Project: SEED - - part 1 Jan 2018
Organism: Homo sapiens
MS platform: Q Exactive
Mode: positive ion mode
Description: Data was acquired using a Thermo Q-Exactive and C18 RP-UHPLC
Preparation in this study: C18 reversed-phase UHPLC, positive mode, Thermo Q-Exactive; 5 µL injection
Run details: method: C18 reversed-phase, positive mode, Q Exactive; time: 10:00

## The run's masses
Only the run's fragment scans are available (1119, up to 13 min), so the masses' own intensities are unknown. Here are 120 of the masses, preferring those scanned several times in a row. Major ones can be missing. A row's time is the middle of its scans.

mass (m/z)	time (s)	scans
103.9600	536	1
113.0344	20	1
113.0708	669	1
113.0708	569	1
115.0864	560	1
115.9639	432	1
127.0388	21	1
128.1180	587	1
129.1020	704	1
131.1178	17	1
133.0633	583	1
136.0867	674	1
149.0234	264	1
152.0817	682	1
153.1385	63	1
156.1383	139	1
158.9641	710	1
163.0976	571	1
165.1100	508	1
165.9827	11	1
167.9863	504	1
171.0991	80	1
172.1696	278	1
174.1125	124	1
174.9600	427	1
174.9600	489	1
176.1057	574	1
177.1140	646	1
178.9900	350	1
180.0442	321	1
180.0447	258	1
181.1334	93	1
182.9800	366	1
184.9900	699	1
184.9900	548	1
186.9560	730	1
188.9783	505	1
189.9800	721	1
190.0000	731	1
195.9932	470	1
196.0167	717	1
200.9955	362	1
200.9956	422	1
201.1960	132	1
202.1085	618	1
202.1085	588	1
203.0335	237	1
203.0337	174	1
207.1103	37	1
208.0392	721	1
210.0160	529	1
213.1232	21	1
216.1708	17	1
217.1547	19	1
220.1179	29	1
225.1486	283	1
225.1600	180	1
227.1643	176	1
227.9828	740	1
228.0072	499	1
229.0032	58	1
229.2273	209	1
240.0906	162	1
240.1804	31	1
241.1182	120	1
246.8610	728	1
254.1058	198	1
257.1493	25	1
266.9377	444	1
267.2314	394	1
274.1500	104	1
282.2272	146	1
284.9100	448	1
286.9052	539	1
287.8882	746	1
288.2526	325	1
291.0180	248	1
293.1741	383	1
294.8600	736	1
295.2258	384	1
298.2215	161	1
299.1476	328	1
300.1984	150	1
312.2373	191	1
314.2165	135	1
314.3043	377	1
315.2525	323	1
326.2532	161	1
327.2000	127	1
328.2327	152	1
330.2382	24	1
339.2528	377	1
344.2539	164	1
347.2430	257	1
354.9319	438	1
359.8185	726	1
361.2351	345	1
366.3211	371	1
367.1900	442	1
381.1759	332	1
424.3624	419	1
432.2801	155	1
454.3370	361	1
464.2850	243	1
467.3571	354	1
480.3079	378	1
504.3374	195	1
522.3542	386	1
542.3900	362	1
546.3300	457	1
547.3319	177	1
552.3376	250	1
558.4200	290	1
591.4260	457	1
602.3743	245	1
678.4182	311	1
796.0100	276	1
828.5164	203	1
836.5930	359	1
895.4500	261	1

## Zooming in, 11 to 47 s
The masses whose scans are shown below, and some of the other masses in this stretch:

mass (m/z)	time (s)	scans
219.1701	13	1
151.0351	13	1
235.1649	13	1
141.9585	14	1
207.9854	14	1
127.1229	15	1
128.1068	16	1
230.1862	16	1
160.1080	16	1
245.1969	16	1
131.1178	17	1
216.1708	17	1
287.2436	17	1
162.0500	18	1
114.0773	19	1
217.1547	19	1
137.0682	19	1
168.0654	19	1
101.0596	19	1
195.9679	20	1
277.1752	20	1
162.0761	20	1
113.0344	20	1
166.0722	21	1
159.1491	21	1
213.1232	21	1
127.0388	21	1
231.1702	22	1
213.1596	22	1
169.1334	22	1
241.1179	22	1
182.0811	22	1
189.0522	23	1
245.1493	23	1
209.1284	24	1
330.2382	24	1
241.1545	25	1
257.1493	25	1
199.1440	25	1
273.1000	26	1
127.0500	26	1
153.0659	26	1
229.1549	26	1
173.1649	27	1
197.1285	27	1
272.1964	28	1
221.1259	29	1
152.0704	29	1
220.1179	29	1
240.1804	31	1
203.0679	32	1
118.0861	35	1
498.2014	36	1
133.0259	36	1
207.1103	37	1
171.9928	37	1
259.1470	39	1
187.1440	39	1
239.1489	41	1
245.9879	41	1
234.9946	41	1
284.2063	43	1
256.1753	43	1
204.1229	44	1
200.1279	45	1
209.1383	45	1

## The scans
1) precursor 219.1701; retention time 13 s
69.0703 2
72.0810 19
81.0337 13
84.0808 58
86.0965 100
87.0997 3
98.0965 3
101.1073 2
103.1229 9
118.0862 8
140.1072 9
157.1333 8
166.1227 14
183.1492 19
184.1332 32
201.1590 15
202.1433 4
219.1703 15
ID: Composition C10H23N2O3+; not identified further.
Assigned peaks:
219.1703 C10H23N2O3+ precursor
201.1590 C10H21N2O2+
184.1332 C10H18NO2+
183.1492 C10H19N2O+
166.1227 C10H16NO+
157.1333 C8H17N2O+
140.1072 C8H14NO+
118.0862 C5H12NO2+
103.1229 C5H15N2+
86.0965 C5H12N+
84.0808 C5H10N+
81.0337 C5H5O+
72.0810 C4H10N+

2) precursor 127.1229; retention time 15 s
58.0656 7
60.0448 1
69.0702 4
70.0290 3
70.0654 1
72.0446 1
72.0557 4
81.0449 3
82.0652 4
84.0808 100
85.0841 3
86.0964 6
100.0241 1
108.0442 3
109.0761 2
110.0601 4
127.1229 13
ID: Composition C7H15N2+; not identified further.
Assigned peaks:
127.1229 C7H15N2+ precursor
86.0964 C5H12N+
84.0808 C5H10N+
58.0656 C3H8N+

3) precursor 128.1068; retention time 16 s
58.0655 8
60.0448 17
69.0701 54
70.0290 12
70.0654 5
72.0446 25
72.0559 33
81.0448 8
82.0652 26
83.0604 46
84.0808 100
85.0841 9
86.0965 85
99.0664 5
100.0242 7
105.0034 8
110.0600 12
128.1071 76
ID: Composition C7H14NO+; not identified further.
Assigned peaks:
128.1071 C7H14NO+ precursor
86.0965 C5H12N+
84.0808 C5H10N+
82.0652 C5H8N+
72.0446 C3H6NO+
70.0654 C4H8N+
70.0290 C3H4NO+
69.0701 C5H9+
60.0448 C2H6NO+
58.0655 C3H8N+

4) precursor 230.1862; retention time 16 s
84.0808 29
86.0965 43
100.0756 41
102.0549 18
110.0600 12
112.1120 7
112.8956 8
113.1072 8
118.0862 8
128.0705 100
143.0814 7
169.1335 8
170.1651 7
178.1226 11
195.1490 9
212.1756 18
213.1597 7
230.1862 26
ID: Composition C11H24N3O2+; not identified further.
Assigned peaks:
230.1862 C11H24N3O2+ precursor
213.1597 C11H21N2O2+
212.1756 C11H22N3O+
195.1490 C11H19N2O+
170.1651 C9H20N3+
169.1335 C9H17N2O+
143.0814 C6H11N2O2+
128.0705 C6H10NO2+
118.0862 C5H12NO2+
113.1072 C6H13N2+
112.1120 C7H14N+
110.0600 C6H8NO+
102.0549 C4H8NO2+
100.0756 C5H10NO+
86.0965 C5H12N+
84.0808 C5H10N+

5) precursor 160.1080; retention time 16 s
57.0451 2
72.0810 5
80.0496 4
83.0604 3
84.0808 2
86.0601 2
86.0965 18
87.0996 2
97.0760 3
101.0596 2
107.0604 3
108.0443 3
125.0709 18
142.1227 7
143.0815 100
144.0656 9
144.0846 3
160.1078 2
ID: C6H14N3O2+; most likely C6H13N3O2 as [M+H]+. No structure assigned.
Assigned peaks:
160.1078 C6H14N3O2+ precursor
143.0815 C6H11N2O2+
125.0709 C6H9N2O+
86.0965 C5H12N+
80.0496 C5H6N+
72.0810 C4H10N+

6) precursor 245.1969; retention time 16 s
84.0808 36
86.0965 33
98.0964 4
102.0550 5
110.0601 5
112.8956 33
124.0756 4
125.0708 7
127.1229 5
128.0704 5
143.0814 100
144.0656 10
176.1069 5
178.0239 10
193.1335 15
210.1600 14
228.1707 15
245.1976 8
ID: Best ion formula, uncertain: C11H25N4O2+. Likely class: Carboxylic acids and derivatives.
Assigned peaks:
245.1976 C11H25N4O2+ precursor
228.1707 C11H22N3O2+
210.1600 C11H20N3O+
143.0814 C6H11N2O2+
128.0704 C6H10NO2+
127.1229 C7H15N2+
125.0708 C6H9N2O+
124.0756 C7H10NO+
110.0601 C6H8NO+
102.0550 C4H8NO2+
98.0964 C6H12N+
86.0965 C5H12N+
84.0808 C5H10N+

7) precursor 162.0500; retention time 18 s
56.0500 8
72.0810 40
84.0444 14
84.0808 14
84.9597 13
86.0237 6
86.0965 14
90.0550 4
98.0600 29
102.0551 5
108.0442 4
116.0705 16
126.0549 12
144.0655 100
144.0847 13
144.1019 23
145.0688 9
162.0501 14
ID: Fragments with one fitting formula: 86.0237 C3H4NO2+, 84.0444 C4H6NO+.

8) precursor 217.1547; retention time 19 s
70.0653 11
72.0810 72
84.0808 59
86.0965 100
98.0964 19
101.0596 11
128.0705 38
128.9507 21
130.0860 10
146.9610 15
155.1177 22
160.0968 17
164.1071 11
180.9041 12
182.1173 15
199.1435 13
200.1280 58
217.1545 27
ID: C10H21N2O3+; most likely C10H20N2O3 as [M+H]+. No structure assigned.
Assigned peaks:
217.1545 C10H21N2O3+ precursor
200.1280 C10H18NO3+
199.1435 C10H19N2O2+
182.1173 C10H16NO2+
164.1071 C10H14NO+
160.0968 C7H14NO3+
155.1177 C8H15N2O+
130.0860 C6H12NO2+
128.0705 C6H10NO2+
101.0596 C5H9O2+
98.0964 C6H12N+
86.0965 C5H12N+
84.0808 C5H10N+
72.0810 C4H10N+
70.0653 C4H8N+

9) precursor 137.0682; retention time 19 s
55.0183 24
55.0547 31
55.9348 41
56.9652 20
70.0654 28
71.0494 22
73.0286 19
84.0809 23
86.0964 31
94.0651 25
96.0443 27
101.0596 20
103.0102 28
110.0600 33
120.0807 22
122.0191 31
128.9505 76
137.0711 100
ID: Best ion formula, uncertain: C5H10N2NaO+. This ion alone may not settle the call.

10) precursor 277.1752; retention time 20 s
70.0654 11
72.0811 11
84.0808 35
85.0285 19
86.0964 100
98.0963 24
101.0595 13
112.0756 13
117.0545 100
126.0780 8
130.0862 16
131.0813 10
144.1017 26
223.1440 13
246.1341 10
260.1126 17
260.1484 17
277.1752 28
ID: C12H25N2O5+; most likely C12H24N2O5 as [M+H]+. No structure assigned.
Assigned peaks:
277.1752 C12H25N2O5+ precursor
260.1484 C12H22NO5+
246.1341 C11H20NO5+
223.1440 C12H19N2O2+
144.1017 C7H14NO2+
131.0813 C5H11N2O2+
130.0862 C6H12NO2+
117.0545 C5H9O3+
112.0756 C6H10NO+
101.0595 C5H9O2+
98.0963 C6H12N+
86.0964 C5H12N+
85.0285 C4H5O2+
84.0808 C5H10N+
72.0811 C4H10N+
70.0654 C4H8N+

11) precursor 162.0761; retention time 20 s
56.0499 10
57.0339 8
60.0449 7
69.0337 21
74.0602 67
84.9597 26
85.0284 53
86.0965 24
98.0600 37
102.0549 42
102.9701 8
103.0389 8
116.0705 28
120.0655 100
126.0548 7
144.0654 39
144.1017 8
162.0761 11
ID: C6H12NO4+; most likely C6H11NO4 as [M+H]+. No structure assigned. Likely class: Carboxylic acids and derivatives.
Assigned peaks:
162.0761 C6H12NO4+ precursor
144.0654 C6H10NO3+
126.0548 C6H8NO2+
120.0655 C4H10NO3+
116.0705 C5H10NO2+
103.0389 C4H7O3+
102.0549 C4H8NO2+
98.0600 C5H8NO+
85.0284 C4H5O2+
74.0602 C3H8NO+
69.0337 C4H5O+
60.0449 C2H6NO+
57.0339 C3H5O+
56.0499 C3H6N+
Ranked candidates for C6H11NO4 [M+H]+:
0.15 N-acetyl-threonine, CC(=O)NC(C(=O)O)C(C)O
0.85 none of these

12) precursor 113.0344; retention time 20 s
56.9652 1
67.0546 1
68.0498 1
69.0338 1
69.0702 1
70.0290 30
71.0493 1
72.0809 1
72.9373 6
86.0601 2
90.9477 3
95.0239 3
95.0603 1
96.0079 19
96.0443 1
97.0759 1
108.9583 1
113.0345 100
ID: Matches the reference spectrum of Uracil. Formula C4H4N2O2, ion [M+H]+, structure c1(=O)[nH]ccc(=O)[nH]1.
Assigned peaks:
113.0345 C4H5N2O2+ precursor
96.0079 C4H2NO2+
95.0239 C4H3N2O+
70.0290 C3H4NO+

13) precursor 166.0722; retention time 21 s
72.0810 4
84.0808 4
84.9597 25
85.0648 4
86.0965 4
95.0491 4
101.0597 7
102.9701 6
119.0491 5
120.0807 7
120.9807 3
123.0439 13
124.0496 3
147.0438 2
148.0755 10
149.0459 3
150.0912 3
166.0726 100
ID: C6H8N5O+; most likely C6H7N5O as [M+H]+. No structure assigned.

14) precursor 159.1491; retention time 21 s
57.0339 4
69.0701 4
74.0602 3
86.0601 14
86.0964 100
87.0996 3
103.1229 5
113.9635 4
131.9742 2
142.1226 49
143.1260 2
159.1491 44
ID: Putatively C3:0 Cadaverine (C8H18N2O, [M+H]+): N(CCCCCN)C(=O)CC Isomers are not excluded.
Assigned peaks:
159.1491 C8H19N2O+ precursor
142.1226 C8H16NO+
103.1229 C5H15N2+ from *NCCCCCN
86.0964 C5H12N+ from *CCCCCN
86.0601 C4H8NO+ from *CNC(=O)CC
74.0602 C3H8NO+
69.0701 C5H9+
57.0339 C3H5O+

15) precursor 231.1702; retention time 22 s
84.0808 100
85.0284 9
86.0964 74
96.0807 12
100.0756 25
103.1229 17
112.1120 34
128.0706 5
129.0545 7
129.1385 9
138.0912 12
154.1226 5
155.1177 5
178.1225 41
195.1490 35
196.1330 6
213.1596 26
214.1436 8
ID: C11H23N2O3+; most likely C11H22N2O3 as [M+H]+. No structure assigned.
Assigned peaks:
214.1436 C11H20NO3+
213.1596 C11H21N2O2+
196.1330 C11H18NO2+
195.1490 C11H19N2O+
178.1225 C11H16NO+
155.1177 C8H15N2O+
154.1226 C9H16NO+
138.0912 C8H12NO+
129.1385 C7H17N2+
129.0545 C6H9O3+
128.0706 C6H10NO2+
112.1120 C7H14N+
103.1229 C5H15N2+
100.0756 C5H10NO+
96.0807 C6H10N+
86.0964 C5H12N+
85.0284 C4H5O2+
84.0808 C5H10N+
Ranked candidates for C11H22N2O3 [M+H]+:
0.05 CC(=O)CC(O)CC(=O)NCCCCCN (in silico)
0.05 NCCCCCNC(=O)CCCCC(=O)O (in silico)
0.90 none of these

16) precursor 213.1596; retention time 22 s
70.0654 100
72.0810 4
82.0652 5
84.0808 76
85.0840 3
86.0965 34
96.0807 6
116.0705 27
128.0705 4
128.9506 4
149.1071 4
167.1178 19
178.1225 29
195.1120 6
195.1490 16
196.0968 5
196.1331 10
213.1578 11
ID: Appears at about the same time as scan 15, and the two masses fit one molecule, C11H22N2O3, as [M+H]+ there and [M+H-H2O]+ here. So this ion is probably C11H21N2O2+.
Assigned peaks:
213.1578 C11H21N2O2+ precursor
196.1331 C11H18NO2+
195.1490 C11H19N2O+
178.1225 C11H16NO+
167.1178 C9H15N2O+
116.0705 C5H10NO2+
96.0807 C6H10N+
86.0965 C5H12N+
84.0808 C5H10N+
82.0652 C5H8N+
70.0654 C4H8N+

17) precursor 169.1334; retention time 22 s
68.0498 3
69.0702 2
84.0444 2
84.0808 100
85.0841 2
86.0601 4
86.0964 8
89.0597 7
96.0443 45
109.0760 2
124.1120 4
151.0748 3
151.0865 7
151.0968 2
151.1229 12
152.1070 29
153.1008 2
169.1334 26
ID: Composition C9H17N2O+; not identified further.
Assigned peaks:
169.1334 C9H17N2O+ precursor
152.1070 C9H14NO+
151.1229 C9H15N2+
96.0443 C5H6NO+
86.0964 C5H12N+
86.0601 C4H8NO+
84.0808 C5H10N+

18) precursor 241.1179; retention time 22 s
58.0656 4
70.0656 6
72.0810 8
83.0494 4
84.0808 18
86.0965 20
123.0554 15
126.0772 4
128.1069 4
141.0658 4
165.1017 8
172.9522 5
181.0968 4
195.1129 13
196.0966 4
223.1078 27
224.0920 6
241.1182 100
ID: Composition C11H17N2O4+; not identified further.
Assigned peaks:
241.1182 C11H17N2O4+ precursor
224.0920 C11H14NO4+
223.1078 C11H15N2O3+
196.0966 C10H14NO3+
195.1129 C10H15N2O2+
181.0968 C9H13N2O2+
165.1017 C9H13N2O+
141.0658 C6H9N2O2+
128.1069 C7H14NO+
123.0554 C6H7N2O+
86.0965 C5H12N+
84.0808 C5H10N+
83.0494 C5H7O+
72.0810 C4H10N+
70.0656 C4H8N+
58.0656 C3H8N+

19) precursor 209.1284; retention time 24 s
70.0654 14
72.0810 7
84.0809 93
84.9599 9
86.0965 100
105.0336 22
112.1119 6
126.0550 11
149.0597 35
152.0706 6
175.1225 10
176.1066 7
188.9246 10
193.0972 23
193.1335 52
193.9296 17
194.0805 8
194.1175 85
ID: Best ion formula, uncertain: C11H17N2O2+.
Assigned peaks:
193.0972 C10H13N2O2+
152.0706 C8H10NO2+
149.0597 C9H9O2+
126.0550 C6H8NO2+
112.1119 C7H14N+
105.0336 C7H5O+
86.0965 C5H12N+
84.0809 C5H10N+
72.0810 C4H10N+
70.0654 C4H8N+

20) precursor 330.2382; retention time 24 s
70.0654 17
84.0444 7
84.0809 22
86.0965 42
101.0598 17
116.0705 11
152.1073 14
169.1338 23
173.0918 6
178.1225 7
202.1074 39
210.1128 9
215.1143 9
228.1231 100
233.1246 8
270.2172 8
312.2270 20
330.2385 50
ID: Best ion formula, uncertain: C16H32N3O4+.
Assigned peaks:
330.2385 C16H32N3O4+ precursor
312.2270 C16H30N3O3+
270.2172 C14H28N3O2+
228.1231 C11H18NO4+
202.1074 C9H16NO4+
178.1225 C11H16NO+
173.0918 C7H13N2O3+
169.1338 C9H17N2O+
152.1073 C9H14NO+
116.0705 C5H10NO2+
101.0598 C5H9O2+
86.0965 C5H12N+
84.0809 C5H10N+
84.0444 C4H6NO+
70.0654 C4H8N+

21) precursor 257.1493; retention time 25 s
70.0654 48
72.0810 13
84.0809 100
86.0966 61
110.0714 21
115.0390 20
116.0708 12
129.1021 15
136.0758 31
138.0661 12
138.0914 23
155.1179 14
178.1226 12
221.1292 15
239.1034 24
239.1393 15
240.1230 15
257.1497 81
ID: C12H21N2O4+; most likely C12H20N2O4 as [M+H]+. No structure assigned.
Assigned peaks:
257.1497 C12H21N2O4+ precursor
240.1230 C12H18NO4+
239.1393 C12H19N2O3+
221.1292 C12H17N2O2+
178.1226 C11H16NO+
155.1179 C8H15N2O+
138.0914 C8H12NO+
136.0758 C8H10NO+
129.1021 C6H13N2O+
116.0708 C5H10NO2+
115.0390 C5H7O3+
86.0966 C5H12N+
84.0809 C5H10N+
72.0810 C4H10N+
70.0654 C4H8N+

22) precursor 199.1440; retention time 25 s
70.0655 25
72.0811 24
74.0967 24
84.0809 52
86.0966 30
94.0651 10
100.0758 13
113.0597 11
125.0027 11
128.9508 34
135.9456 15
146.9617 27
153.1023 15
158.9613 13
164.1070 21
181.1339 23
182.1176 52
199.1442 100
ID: Composition C10H19N2O2+; not identified further.
Assigned peaks:
199.1442 C10H19N2O2+ precursor
182.1176 C10H16NO2+
181.1339 C10H17N2O+
164.1070 C10H14NO+
153.1023 C8H13N2O+
113.0597 C6H9O2+
100.0758 C5H10NO+
94.0651 C6H8N+
86.0966 C5H12N+
84.0809 C5H10N+
74.0967 C4H12N+
72.0811 C4H10N+
70.0655 C4H8N+

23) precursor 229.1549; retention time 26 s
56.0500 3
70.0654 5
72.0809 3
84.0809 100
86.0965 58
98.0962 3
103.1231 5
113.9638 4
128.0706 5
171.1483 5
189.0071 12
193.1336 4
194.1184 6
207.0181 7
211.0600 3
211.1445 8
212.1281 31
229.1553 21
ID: Composition C11H21N2O3+; not identified further.
Assigned peaks:
229.1553 C11H21N2O3+ precursor
212.1281 C11H18NO3+
211.1445 C11H19N2O2+
194.1184 C11H16NO2+
193.1336 C11H17N2O+
171.1483 C9H19N2O+
128.0706 C6H10NO2+
103.1231 C5H15N2+
86.0965 C5H12N+
84.0809 C5H10N+
70.0654 C4H8N+

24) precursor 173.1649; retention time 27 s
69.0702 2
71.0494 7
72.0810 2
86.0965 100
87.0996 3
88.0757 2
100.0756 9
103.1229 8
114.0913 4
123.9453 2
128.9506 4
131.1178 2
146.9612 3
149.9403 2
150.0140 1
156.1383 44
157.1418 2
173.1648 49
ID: C9H21N2O+; most likely C9H20N2O as [M+H]+. No structure assigned.
Assigned peaks:
173.1648 C9H21N2O+ precursor
156.1383 C9H18NO+
114.0913 C6H12NO+
103.1229 C5H15N2+
100.0756 C5H10NO+
86.0965 C5H12N+
71.0494 C4H7O+
Ranked candidates for C9H20N2O [M+H]+:
0.11 N-(5-aminopentyl)butanamide, CCCC(=O)NCCCCCN (in silico)
0.05 N-(5-aminopentyl)-2-methylpropanamide, CC(C)C(=O)NCCCCCN
0.84 none of these

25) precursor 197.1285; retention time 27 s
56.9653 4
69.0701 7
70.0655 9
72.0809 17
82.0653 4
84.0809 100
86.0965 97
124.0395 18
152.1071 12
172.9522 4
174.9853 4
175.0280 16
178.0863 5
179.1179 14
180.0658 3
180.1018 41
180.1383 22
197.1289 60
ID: Composition C10H17N2O2+; not identified further.
Assigned peaks:
197.1289 C10H17N2O2+ precursor
180.1018 C10H14NO2+
179.1179 C10H15N2O+
152.1071 C9H14NO+
124.0395 C6H6NO2+
86.0965 C5H12N+
84.0809 C5H10N+
82.0653 C5H8N+
72.0809 C4H10N+
70.0655 C4H8N+
69.0701 C5H9+

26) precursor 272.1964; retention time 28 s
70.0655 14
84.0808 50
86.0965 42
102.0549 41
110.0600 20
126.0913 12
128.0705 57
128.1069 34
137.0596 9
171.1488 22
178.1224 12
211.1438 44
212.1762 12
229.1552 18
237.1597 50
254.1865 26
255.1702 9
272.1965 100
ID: C13H26N3O3+; most likely C13H25N3O3 as [M+H]+. No structure assigned.
Assigned peaks:
272.1965 C13H26N3O3+ precursor
255.1702 C13H23N2O3+
254.1865 C13H24N3O2+
237.1597 C13H21N2O2+
229.1552 C11H21N2O3+
212.1762 C11H22N3O+
211.1438 C11H19N2O2+
178.1224 C11H16NO+
171.1488 C9H19N2O+
137.0596 C8H9O2+
128.1069 C7H14NO+
128.0705 C6H10NO2+
126.0913 C7H12NO+
110.0600 C6H8NO+
102.0549 C4H8NO2+
86.0965 C5H12N+
84.0808 C5H10N+
70.0655 C4H8N+

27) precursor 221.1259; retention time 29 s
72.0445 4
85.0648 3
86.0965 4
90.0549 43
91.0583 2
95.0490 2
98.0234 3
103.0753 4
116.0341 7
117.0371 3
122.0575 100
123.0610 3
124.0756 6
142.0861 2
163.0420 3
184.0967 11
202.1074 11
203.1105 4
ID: Composition C10H18N2NaO2+; not identified further. This ion alone may not settle the call.
Assigned peaks:
124.0756 C7H10NO+
122.0575 C5H9NNaO+
90.0549 C3H8NO2+

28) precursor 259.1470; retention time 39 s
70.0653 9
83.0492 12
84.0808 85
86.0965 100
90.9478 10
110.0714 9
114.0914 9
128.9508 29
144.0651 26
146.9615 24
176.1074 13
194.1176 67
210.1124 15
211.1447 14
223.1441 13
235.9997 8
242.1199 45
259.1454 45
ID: Best ion formula, uncertain: C12H23N2O2S+.
Assigned peaks:
259.1454 C12H23N2O2S+ precursor
242.1199 C12H20NO2S+
223.1441 C12H19N2O2+
211.1447 C11H19N2O2+
194.1176 C11H16NO2+
176.1074 C11H14NO+
114.0914 C6H12NO+
86.0965 C5H12N+
84.0808 C5H10N+
83.0492 C5H7O+
70.0653 C4H8N+

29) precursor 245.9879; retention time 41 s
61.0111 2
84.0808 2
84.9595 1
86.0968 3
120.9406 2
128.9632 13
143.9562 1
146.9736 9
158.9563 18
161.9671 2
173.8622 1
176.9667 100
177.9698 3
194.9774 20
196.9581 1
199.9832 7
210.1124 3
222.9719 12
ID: Reads as inorganic or metal-containing ion.

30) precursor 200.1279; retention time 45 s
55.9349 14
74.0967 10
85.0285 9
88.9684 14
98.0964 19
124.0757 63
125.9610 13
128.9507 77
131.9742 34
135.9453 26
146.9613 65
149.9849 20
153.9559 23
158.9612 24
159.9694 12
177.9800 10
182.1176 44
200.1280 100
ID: Best ion formula, uncertain: C10H18NO3+. The call may need more than this one scan. Some main peaks are unassigned, so the spectrum may be mixed.

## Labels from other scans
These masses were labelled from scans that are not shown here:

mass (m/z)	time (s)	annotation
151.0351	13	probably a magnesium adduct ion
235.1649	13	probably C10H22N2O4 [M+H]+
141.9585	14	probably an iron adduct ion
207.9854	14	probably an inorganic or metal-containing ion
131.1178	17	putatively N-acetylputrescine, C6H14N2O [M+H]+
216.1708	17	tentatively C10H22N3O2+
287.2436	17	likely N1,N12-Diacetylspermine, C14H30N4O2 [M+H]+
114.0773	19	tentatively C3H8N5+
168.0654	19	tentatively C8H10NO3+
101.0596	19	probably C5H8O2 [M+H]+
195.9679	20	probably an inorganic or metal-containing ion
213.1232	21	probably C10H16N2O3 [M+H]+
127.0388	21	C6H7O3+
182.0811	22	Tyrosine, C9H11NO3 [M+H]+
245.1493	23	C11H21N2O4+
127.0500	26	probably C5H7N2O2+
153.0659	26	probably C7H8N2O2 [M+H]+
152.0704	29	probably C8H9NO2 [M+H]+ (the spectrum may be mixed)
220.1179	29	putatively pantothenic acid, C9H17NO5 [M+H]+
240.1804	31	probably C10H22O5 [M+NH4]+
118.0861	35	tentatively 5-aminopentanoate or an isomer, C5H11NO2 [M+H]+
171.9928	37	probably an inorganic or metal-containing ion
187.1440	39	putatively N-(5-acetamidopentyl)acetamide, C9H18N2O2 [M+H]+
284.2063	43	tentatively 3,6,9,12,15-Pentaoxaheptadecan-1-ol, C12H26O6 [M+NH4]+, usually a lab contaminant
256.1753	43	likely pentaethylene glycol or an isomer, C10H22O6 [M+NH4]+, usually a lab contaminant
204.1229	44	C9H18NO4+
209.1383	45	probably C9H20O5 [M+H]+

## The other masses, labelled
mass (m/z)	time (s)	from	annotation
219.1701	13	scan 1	C10H23N2O3+
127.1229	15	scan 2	C7H15N2+
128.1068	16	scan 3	C7H14NO+
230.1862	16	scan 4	C11H24N3O2+
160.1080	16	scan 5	probably C6H13N3O2 [M+H]+
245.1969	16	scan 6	tentatively C11H25N4O2+
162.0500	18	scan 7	unlabelled
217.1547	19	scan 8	probably C10H20N2O3 [M+H]+
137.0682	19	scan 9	tentatively C5H10N2NaO+
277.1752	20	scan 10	probably C12H24N2O5 [M+H]+
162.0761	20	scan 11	probably C6H11NO4 [M+H]+
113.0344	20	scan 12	putatively Uracil, C4H4N2O2 [M+H]+
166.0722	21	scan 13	probably C6H7N5O [M+H]+
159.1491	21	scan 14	putatively C3:0 Cadaverine, C8H18N2O [M+H]+
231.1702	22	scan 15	probably C11H22N2O3 [M+H]+
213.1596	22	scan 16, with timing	probably [M+H-H2O]+ of the molecule that gives 231.1702 (C11H22N2O3)
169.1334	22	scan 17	C9H17N2O+
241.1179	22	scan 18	C11H17N2O4+
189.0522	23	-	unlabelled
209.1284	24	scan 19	tentatively C11H17N2O2+
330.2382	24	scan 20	tentatively C16H32N3O4+
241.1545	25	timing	probably [M+H-2H2O]+ of the molecule that gives 277.1752 (C12H24N2O5)
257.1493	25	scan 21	probably C12H20N2O4 [M+H]+
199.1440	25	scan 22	C10H19N2O2+
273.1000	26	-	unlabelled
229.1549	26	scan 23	C11H21N2O3+
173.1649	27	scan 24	probably C9H20N2O [M+H]+
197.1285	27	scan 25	C10H17N2O2+
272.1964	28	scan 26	probably C13H25N3O3 [M+H]+
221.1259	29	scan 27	probably C10H18N2NaO2+
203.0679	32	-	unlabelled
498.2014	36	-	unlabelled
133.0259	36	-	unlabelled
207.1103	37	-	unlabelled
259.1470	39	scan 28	tentatively C12H23N2O2S+
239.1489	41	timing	probably [M+H]+ of the molecule that gives 256.1753 (likely pentaethylene glycol or an isomer), usually a lab contaminant
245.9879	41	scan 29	probably an inorganic or metal-containing ion
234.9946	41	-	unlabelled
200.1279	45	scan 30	tentatively C10H18NO3+ (the spectrum may be mixed)

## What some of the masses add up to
- At 20 s, 2 masses probably come from one molecule, C12H24N2O5: 277.1752 [M+H]+ and 241.1545 [M+H-2H2O]+.
- At 22 s, 2 masses probably come from one molecule, C11H22N2O3: 231.1702 [M+H]+ and 213.1596 [M+H-H2O]+.
- At 43 s, 2 masses probably come from one molecule, likely pentaethylene glycol or an isomer (C10H22O6), usually a lab contaminant: 256.1753 [M+NH4]+ and 239.1489 [M+H]+.